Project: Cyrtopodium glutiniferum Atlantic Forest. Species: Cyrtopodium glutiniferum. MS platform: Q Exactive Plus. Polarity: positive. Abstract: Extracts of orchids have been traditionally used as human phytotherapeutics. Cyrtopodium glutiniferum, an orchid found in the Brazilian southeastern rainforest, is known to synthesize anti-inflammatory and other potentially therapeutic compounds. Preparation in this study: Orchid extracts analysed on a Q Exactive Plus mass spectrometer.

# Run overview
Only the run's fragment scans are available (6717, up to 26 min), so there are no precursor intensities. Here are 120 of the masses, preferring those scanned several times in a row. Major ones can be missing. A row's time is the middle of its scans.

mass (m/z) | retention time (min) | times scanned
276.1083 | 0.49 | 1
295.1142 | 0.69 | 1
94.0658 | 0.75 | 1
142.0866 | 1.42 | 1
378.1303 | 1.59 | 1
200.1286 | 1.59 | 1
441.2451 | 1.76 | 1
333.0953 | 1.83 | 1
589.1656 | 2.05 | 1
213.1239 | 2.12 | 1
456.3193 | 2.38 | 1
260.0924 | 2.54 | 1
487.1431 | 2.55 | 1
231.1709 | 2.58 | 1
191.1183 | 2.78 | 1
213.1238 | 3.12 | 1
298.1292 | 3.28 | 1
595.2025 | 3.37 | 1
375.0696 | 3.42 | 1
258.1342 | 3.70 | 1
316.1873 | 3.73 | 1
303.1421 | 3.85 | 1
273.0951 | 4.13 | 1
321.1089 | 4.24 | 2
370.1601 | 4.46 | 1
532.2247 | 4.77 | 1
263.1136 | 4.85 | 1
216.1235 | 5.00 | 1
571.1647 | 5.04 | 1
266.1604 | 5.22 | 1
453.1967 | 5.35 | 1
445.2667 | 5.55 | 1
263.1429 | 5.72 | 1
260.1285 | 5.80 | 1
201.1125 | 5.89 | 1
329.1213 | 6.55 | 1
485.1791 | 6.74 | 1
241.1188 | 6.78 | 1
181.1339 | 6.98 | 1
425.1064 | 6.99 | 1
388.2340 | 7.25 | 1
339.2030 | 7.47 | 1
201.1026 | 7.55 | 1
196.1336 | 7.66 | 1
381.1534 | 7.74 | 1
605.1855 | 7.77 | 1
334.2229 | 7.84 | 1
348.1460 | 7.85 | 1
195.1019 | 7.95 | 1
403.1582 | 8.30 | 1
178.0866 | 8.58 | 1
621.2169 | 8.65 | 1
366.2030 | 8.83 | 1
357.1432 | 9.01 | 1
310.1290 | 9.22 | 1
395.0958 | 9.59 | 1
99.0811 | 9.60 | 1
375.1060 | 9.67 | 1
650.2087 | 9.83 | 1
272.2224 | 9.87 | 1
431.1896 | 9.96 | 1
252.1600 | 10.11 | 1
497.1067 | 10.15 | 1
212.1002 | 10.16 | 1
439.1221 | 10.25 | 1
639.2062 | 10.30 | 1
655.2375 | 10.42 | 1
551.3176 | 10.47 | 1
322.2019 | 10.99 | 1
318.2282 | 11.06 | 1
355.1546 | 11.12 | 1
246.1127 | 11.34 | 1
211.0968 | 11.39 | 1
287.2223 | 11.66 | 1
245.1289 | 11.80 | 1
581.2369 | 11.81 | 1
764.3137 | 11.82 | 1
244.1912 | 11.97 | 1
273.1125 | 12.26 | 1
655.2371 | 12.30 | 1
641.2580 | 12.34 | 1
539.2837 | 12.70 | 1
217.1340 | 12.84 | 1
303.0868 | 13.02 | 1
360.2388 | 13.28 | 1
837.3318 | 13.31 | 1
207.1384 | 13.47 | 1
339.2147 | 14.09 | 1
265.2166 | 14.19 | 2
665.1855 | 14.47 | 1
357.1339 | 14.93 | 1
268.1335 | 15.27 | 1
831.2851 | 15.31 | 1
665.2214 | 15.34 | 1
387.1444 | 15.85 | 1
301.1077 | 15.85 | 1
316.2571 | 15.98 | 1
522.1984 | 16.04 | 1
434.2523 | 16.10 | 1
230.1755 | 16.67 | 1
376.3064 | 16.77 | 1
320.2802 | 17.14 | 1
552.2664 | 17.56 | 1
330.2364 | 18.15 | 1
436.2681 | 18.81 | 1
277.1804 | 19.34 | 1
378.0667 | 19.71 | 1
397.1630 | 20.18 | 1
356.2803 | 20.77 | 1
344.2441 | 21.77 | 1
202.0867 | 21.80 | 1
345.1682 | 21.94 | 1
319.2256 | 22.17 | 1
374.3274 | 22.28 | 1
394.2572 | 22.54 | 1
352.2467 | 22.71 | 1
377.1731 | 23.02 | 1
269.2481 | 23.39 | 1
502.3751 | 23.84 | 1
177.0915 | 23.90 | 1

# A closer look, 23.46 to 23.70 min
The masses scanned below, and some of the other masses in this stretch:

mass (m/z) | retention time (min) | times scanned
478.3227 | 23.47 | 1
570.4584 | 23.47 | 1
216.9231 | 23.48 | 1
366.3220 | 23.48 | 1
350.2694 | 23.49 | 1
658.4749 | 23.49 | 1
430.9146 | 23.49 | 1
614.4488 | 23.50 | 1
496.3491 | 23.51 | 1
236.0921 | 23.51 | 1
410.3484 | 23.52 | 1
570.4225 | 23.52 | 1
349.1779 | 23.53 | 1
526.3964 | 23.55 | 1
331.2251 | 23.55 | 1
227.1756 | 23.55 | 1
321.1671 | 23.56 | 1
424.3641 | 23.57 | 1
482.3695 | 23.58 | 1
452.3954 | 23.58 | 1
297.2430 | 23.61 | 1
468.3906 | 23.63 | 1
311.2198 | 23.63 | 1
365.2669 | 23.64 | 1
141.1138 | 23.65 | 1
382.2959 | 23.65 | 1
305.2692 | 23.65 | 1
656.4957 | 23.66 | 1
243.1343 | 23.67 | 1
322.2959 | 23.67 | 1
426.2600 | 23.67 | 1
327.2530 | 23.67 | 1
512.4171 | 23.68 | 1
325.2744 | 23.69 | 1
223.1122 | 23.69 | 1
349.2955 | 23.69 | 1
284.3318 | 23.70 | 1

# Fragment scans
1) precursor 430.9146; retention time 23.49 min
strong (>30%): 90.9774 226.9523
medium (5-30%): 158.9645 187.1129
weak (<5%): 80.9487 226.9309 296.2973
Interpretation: Likely salt cluster ion.

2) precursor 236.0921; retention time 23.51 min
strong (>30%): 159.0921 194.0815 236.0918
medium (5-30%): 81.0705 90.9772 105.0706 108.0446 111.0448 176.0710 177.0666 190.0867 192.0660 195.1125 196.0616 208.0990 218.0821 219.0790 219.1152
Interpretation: Best ion formula, uncertain: C12H14NO4+.
Assigned peaks:
  81.0705 = C6H9+
  105.0706 = C8H9+
  108.0446 = C6H6NO+
  111.0448 = C6H7O2+
  176.0710 = C10H10NO2+ loss of C2H4O2
  190.0867 = C11H12NO2+ loss of CH2O2
  192.0660 = C10H10NO3+ loss of C2H4O
  194.0815 = C10H12NO3+ loss of C2H2O
  196.0616 = C9H10NO4+ loss of C3H4
  218.0821 = C12H12NO3+ loss of H2O
  236.0918 = precursor

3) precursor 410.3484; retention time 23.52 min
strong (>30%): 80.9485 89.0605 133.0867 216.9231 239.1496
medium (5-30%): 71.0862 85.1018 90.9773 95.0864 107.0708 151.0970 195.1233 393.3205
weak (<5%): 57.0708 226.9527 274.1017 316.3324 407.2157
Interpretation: [M+NH4]+ of C21H44O6; a weak lead is 2-[2-[2-[2-(2-undecoxyethoxy)ethoxy]ethoxy]ethoxy]ethanol, CCCCCCCCCCCOCCOCCOCCOCCOCCO or something close to it.
Assigned peaks:
  57.0708 = C4H9+
  71.0862 = C5H11+
  85.1018 = C6H13+
  95.0864 = C7H11+
  107.0708 = C4H11O3+
  151.0970 = C6H15O4+
  195.1233 = C8H19O5+
  239.1496 = C10H23O6+

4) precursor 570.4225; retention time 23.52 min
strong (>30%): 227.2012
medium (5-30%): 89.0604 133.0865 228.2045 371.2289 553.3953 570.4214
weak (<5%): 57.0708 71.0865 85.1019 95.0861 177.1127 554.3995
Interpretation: [M+NH4]+ of C28H56O10; probably CCCCCCCCCCCC(=O)OCCOCCOCCOCCOCCOCCOCCOCCO or a near isomer. Likely class: Fatty Acyls.
Assigned peaks:
  57.0708 = C4H9+
  89.0604 = C4H9O2+
  133.0865 = C6H13O3+
  227.2012 = C14H27O2+
  371.2289 = C16H35O9+
  570.4214 = precursor

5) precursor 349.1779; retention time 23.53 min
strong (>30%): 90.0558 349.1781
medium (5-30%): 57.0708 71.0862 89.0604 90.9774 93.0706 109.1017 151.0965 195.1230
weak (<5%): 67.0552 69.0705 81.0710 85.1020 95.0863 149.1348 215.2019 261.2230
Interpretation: Fragments with one fitting formula: 109.1017 C8H13+, 95.0863 C7H11+, 93.0706 C7H9+, 90.0558 C3H8NO2+, 89.0604 C4H9O2+, 85.1020 C6H13+, 71.0862 C5H11+, 69.0705 C5H9+. Possible markers: 89.0604 (polyethylene glycol unit).

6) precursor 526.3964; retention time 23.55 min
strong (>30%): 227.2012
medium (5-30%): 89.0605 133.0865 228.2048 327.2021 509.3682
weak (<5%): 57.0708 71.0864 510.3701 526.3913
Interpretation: [M+NH4]+ of C26H52O9; probably CCCCCCCCCCCC(=O)OCCOCCOCCOCCOCCOCCOCCO or a near isomer.
Assigned peaks:
  57.0708 = C4H9+
  89.0605 = C4H9O2+
  133.0865 = C6H13O3+
  227.2012 = C14H27O2+

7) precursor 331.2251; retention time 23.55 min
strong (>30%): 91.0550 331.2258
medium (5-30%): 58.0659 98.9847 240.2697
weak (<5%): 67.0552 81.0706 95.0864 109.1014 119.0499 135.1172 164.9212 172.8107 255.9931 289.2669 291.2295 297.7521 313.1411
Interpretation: Fragments with one fitting formula: 135.1172 C10H15+, 109.1014 C8H13+, 95.0864 C7H11+, 91.0550 C7H7+, 81.0706 C6H9+, 58.0659 C3H8N+. Possible markers: 91.0550 (benzyl or tropylium).

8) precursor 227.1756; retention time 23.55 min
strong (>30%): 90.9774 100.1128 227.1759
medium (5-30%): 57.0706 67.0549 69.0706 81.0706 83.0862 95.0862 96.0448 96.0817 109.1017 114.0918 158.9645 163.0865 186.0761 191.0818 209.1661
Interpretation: Best ion formula, uncertain: C12H23N2O2+.
Assigned peaks:
  57.0706 = C4H9+
  67.0549 = C5H7+
  69.0706 = C5H9+
  81.0706 = C6H9+
  83.0862 = C6H11+
  95.0862 = C7H11+
  96.0448 = C5H6NO+
  96.0817 = C6H10N+
  100.1128 = C6H14N+
  109.1017 = C8H13+
  114.0918 = C6H12NO+
  209.1661 = C12H21N2O+ loss of H2O
  227.1759 = precursor

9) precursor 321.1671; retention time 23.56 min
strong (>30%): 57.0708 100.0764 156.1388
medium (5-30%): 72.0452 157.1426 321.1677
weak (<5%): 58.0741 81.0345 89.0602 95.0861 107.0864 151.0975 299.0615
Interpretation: Fragments with one fitting formula: 156.1388 C9H18NO+, 100.0764 C5H10NO+, 72.0452 C3H6NO+.

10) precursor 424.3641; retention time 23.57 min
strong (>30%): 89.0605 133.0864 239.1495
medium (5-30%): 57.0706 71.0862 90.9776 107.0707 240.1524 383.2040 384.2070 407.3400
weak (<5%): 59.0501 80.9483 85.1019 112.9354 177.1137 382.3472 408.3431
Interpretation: [M+NH4]+ of C22H46O6; probably Laureth-5, CCCCCCCCCCCCOCCOCCOCCOCCOCCO or a near isomer. Likely class: Organooxygen compounds.
Candidates for C22H46O6 [M+NH4]+, with the chance of each:
  Laureth-5, CCCCCCCCCCCCOCCOCCOCCOCCOCCO: 0.23
  CCCCCCCCCCC(C)OCCOCCOCCOCCOCCO: 0.17
  CCCCCCCCCC(CC)OCCOCCOCCOCCOCCO: 0.09
  CCCCCCCC(CCCC)OCCOCCOCCOCCOCCO: 0.04
  something else: 0.47
Assigned peaks:
  57.0706 = C4H9+
  59.0501 = C3H7O+
  71.0862 = C5H11+
  85.1019 = C6H13+
  107.0707 = C4H11O3+
  239.1495 = C10H23O6+
  407.3400 = C22H47O6+ loss of NH3

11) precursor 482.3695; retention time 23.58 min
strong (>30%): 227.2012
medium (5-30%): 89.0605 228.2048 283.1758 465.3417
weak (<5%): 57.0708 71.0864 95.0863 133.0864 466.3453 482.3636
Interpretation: [M+NH4]+ of C24H48O8; probably CCCCCCCCCCCC(=O)OCCOCCOCCOCCOCCOCCO or a near isomer.
Assigned peaks:
  57.0708 = C4H9+
  89.0605 = C4H9O2+
  133.0864 = C6H13O3+
  227.2012 = C14H27O2+
  283.1758 = C12H27O7+

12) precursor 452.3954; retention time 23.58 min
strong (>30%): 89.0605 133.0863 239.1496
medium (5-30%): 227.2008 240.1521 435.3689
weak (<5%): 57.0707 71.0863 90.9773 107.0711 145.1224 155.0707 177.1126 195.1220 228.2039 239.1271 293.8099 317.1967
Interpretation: [M+NH4]+ of C24H50O6; probably CCCCCCCCCCCCCCOCCOCCOCCOCCOCCO or a near isomer.
Assigned peaks:
  57.0707 = C4H9+
  71.0863 = C5H11+
  239.1496 = C10H23O6+

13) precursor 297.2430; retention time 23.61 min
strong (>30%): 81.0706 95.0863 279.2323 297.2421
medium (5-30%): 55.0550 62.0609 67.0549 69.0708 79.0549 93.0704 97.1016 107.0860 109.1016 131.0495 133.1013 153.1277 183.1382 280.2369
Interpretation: Precursor loses H2O to 279.2323. Fragments with one fitting formula: 109.1016 C8H13+, 107.0860 C8H11+, 97.1016 C7H13+, 95.0863 C7H11+, 93.0704 C7H9+, 81.0706 C6H9+, 79.0549 C6H7+, 67.0549 C5H7+.

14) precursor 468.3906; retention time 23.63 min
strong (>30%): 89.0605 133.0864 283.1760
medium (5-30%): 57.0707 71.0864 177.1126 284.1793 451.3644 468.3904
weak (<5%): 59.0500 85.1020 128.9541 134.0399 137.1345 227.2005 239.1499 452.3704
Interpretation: [M+NH4]+ of C24H50O7; a weak lead is Hexaethylene glycol monododecyl ether, CCCCCCCCCCCCOCCOCCOCCOCCOCCOCCO or something close to it. Likely class: Organooxygen compounds.
Candidates for C24H50O7 [M+NH4]+, with the chance of each:
  Hexaethylene glycol monododecyl ether, CCCCCCCCCCCCOCCOCCOCCOCCOCCOCCO: 0.38
  something else: 0.62
Assigned peaks:
  57.0707 = C4H9+
  59.0500 = C3H7O+
  71.0864 = C5H11+
  85.1020 = C6H13+
  283.1760 = C12H27O7+
  451.3644 = C24H51O7+ loss of NH3
  468.3904 = precursor

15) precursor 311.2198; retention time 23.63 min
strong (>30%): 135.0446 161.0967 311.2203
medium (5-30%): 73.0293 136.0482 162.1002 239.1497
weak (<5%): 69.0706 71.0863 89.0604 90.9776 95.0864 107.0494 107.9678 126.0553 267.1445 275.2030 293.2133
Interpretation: Ion C16H32NaO4+, likely [M+Na]+ of C16H32O4; structure open.

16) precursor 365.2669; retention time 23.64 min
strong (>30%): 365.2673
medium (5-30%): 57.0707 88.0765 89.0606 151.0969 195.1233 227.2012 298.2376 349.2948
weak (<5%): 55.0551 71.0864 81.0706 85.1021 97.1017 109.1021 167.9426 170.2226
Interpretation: Best ion formula, uncertain: C20H38NaO4+.
Assigned peaks:
  55.0551 = C4H7+
  57.0707 = C4H9+
  71.0864 = C5H11+
  81.0706 = C6H9+
  85.1021 = C6H13+
  97.1017 = C7H13+
  109.1021 = C8H13+
  151.0969 = C6H15O4+
  227.2012 = C14H27O2+
  365.2673 = precursor

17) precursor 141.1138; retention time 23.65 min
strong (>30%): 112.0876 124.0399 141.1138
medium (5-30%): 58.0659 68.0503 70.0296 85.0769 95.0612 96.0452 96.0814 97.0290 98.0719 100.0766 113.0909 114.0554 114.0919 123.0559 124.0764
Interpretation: Ion C6H13N4+, likely [M+H]+ of C6H12N4; structure open.

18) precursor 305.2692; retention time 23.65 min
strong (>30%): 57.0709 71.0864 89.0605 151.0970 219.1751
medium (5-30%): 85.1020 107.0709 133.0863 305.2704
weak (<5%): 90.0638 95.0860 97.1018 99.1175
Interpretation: [M+H]+ of C17H36O4; a weak lead is 2-[2-(2-undecoxyethoxy)ethoxy]ethanol, CCCCCCCCCCCOCCOCCOCCO or something close to it. Likely class: Organooxygen compounds.
Assigned peaks:
  57.0709 = C4H9+
  71.0864 = C5H11+
  85.1020 = C6H13+
  107.0709 = C4H11O3+
  151.0970 = C6H15O4+
  305.2704 = precursor

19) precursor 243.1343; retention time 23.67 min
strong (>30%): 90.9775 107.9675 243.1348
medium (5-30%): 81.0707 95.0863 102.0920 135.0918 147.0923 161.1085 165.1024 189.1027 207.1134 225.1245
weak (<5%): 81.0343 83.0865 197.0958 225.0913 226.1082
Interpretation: Best ion formula, uncertain: C11H19N2O4+.

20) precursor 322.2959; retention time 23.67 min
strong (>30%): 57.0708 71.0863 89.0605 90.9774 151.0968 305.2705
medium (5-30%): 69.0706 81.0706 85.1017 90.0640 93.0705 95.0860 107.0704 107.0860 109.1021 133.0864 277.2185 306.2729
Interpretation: Comes out with scan 18, and the two masses fit one molecule, C17H36O4, as [M+H]+ there and [M+NH4]+ here. [M+NH4]+ of C17H36O4; a weak lead is 2-[2-(2-undecoxyethoxy)ethoxy]ethanol, CCCCCCCCCCCOCCOCCOCCO or something close to it. Likely class: Organooxygen compounds.
Assigned peaks:
  57.0708 = C4H9+
  69.0706 = C5H9+
  71.0863 = C5H11+
  81.0706 = C6H9+
  85.1017 = C6H13+
  93.0705 = C7H9+
  95.0860 = C7H11+
  107.0704 = C4H11O3+
  107.0860 = C8H11+
  109.1021 = C8H13+
  151.0968 = C6H15O4+
  305.2705 = C17H37O4+ loss of NH3

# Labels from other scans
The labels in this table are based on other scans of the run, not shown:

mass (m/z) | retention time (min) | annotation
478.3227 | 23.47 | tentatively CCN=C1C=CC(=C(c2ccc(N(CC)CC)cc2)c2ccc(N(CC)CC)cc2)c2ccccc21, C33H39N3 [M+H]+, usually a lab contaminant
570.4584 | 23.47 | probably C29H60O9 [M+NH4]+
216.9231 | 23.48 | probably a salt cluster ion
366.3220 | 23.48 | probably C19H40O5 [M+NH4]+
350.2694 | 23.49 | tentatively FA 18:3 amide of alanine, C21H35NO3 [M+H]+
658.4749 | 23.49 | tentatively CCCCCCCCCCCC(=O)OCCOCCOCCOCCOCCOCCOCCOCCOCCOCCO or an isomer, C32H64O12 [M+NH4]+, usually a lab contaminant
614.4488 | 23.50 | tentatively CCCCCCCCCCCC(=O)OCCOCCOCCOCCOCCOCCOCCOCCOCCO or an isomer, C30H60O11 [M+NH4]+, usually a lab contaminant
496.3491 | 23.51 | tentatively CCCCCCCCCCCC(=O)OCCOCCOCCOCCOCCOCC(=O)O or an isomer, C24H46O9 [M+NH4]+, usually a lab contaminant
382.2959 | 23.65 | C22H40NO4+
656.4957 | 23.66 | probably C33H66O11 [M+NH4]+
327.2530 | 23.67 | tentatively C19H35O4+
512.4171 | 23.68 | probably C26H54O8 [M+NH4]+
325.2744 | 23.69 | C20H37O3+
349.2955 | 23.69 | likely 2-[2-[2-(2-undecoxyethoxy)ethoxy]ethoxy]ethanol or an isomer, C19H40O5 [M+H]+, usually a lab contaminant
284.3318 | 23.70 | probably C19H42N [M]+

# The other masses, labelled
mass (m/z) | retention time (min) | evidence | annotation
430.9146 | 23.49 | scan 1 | probably a salt cluster ion
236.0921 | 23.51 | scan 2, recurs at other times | tentatively C12H14NO4+ (perhaps background, or a peak's tail)
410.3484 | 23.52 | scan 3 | tentatively 2-[2-[2-[2-(2-undecoxyethoxy)ethoxy]ethoxy]ethoxy]ethanol or an isomer, C21H44O6 [M+NH4]+, usually a lab contaminant
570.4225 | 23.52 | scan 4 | likely CCCCCCCCCCCC(=O)OCCOCCOCCOCCOCCOCCOCCOCCO or an isomer, C28H56O10 [M+NH4]+, usually a lab contaminant
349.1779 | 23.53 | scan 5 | not assigned
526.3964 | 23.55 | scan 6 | likely CCCCCCCCCCCC(=O)OCCOCCOCCOCCOCCOCCOCCO or an isomer, C26H52O9 [M+NH4]+, usually a lab contaminant
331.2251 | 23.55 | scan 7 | not assigned
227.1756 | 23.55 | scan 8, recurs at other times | tentatively C12H23N2O2+ (perhaps background, or a peak's tail)
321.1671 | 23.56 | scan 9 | not assigned
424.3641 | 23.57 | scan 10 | likely Laureth-5 or an isomer, C22H46O6 [M+NH4]+, usually a lab contaminant
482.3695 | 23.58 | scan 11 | likely CCCCCCCCCCCC(=O)OCCOCCOCCOCCOCCOCCO or an isomer, C24H48O8 [M+NH4]+, usually a lab contaminant
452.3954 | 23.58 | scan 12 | likely CCCCCCCCCCCCCCOCCOCCOCCOCCOCCO or an isomer, C24H50O6 [M+NH4]+, usually a lab contaminant
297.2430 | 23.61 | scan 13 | not assigned
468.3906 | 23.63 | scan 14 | tentatively Hexaethylene glycol monododecyl ether or an isomer, C24H50O7 [M+NH4]+, usually a lab contaminant
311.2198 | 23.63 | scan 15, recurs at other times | probably C16H32O4 [M+Na]+ (perhaps background, or a peak's tail)
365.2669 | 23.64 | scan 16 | tentatively C20H38NaO4+
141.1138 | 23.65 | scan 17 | probably C6H12N4 [M+H]+
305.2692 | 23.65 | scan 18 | tentatively 2-[2-(2-undecoxyethoxy)ethoxy]ethanol or an isomer, C17H36O4 [M+H]+, usually a lab contaminant
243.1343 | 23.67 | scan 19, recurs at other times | tentatively C11H19N2O4+ (perhaps background, or a peak's tail)
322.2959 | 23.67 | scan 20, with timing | probably [M+NH4]+ of the molecule that gives 305.2692 (tentatively 2-[2-(2-undecoxyethoxy)ethoxy]ethanol or an isomer), usually a lab contaminant
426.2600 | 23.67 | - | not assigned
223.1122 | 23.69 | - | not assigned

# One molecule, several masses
- At 23.65 min, 2 masses probably come from one molecule, tentatively 2-[2-(2-undecoxyethoxy)ethoxy]ethanol or an isomer (C17H36O4), usually a lab contaminant: 305.2692 [M+H]+ and 322.2959 [M+NH4]+.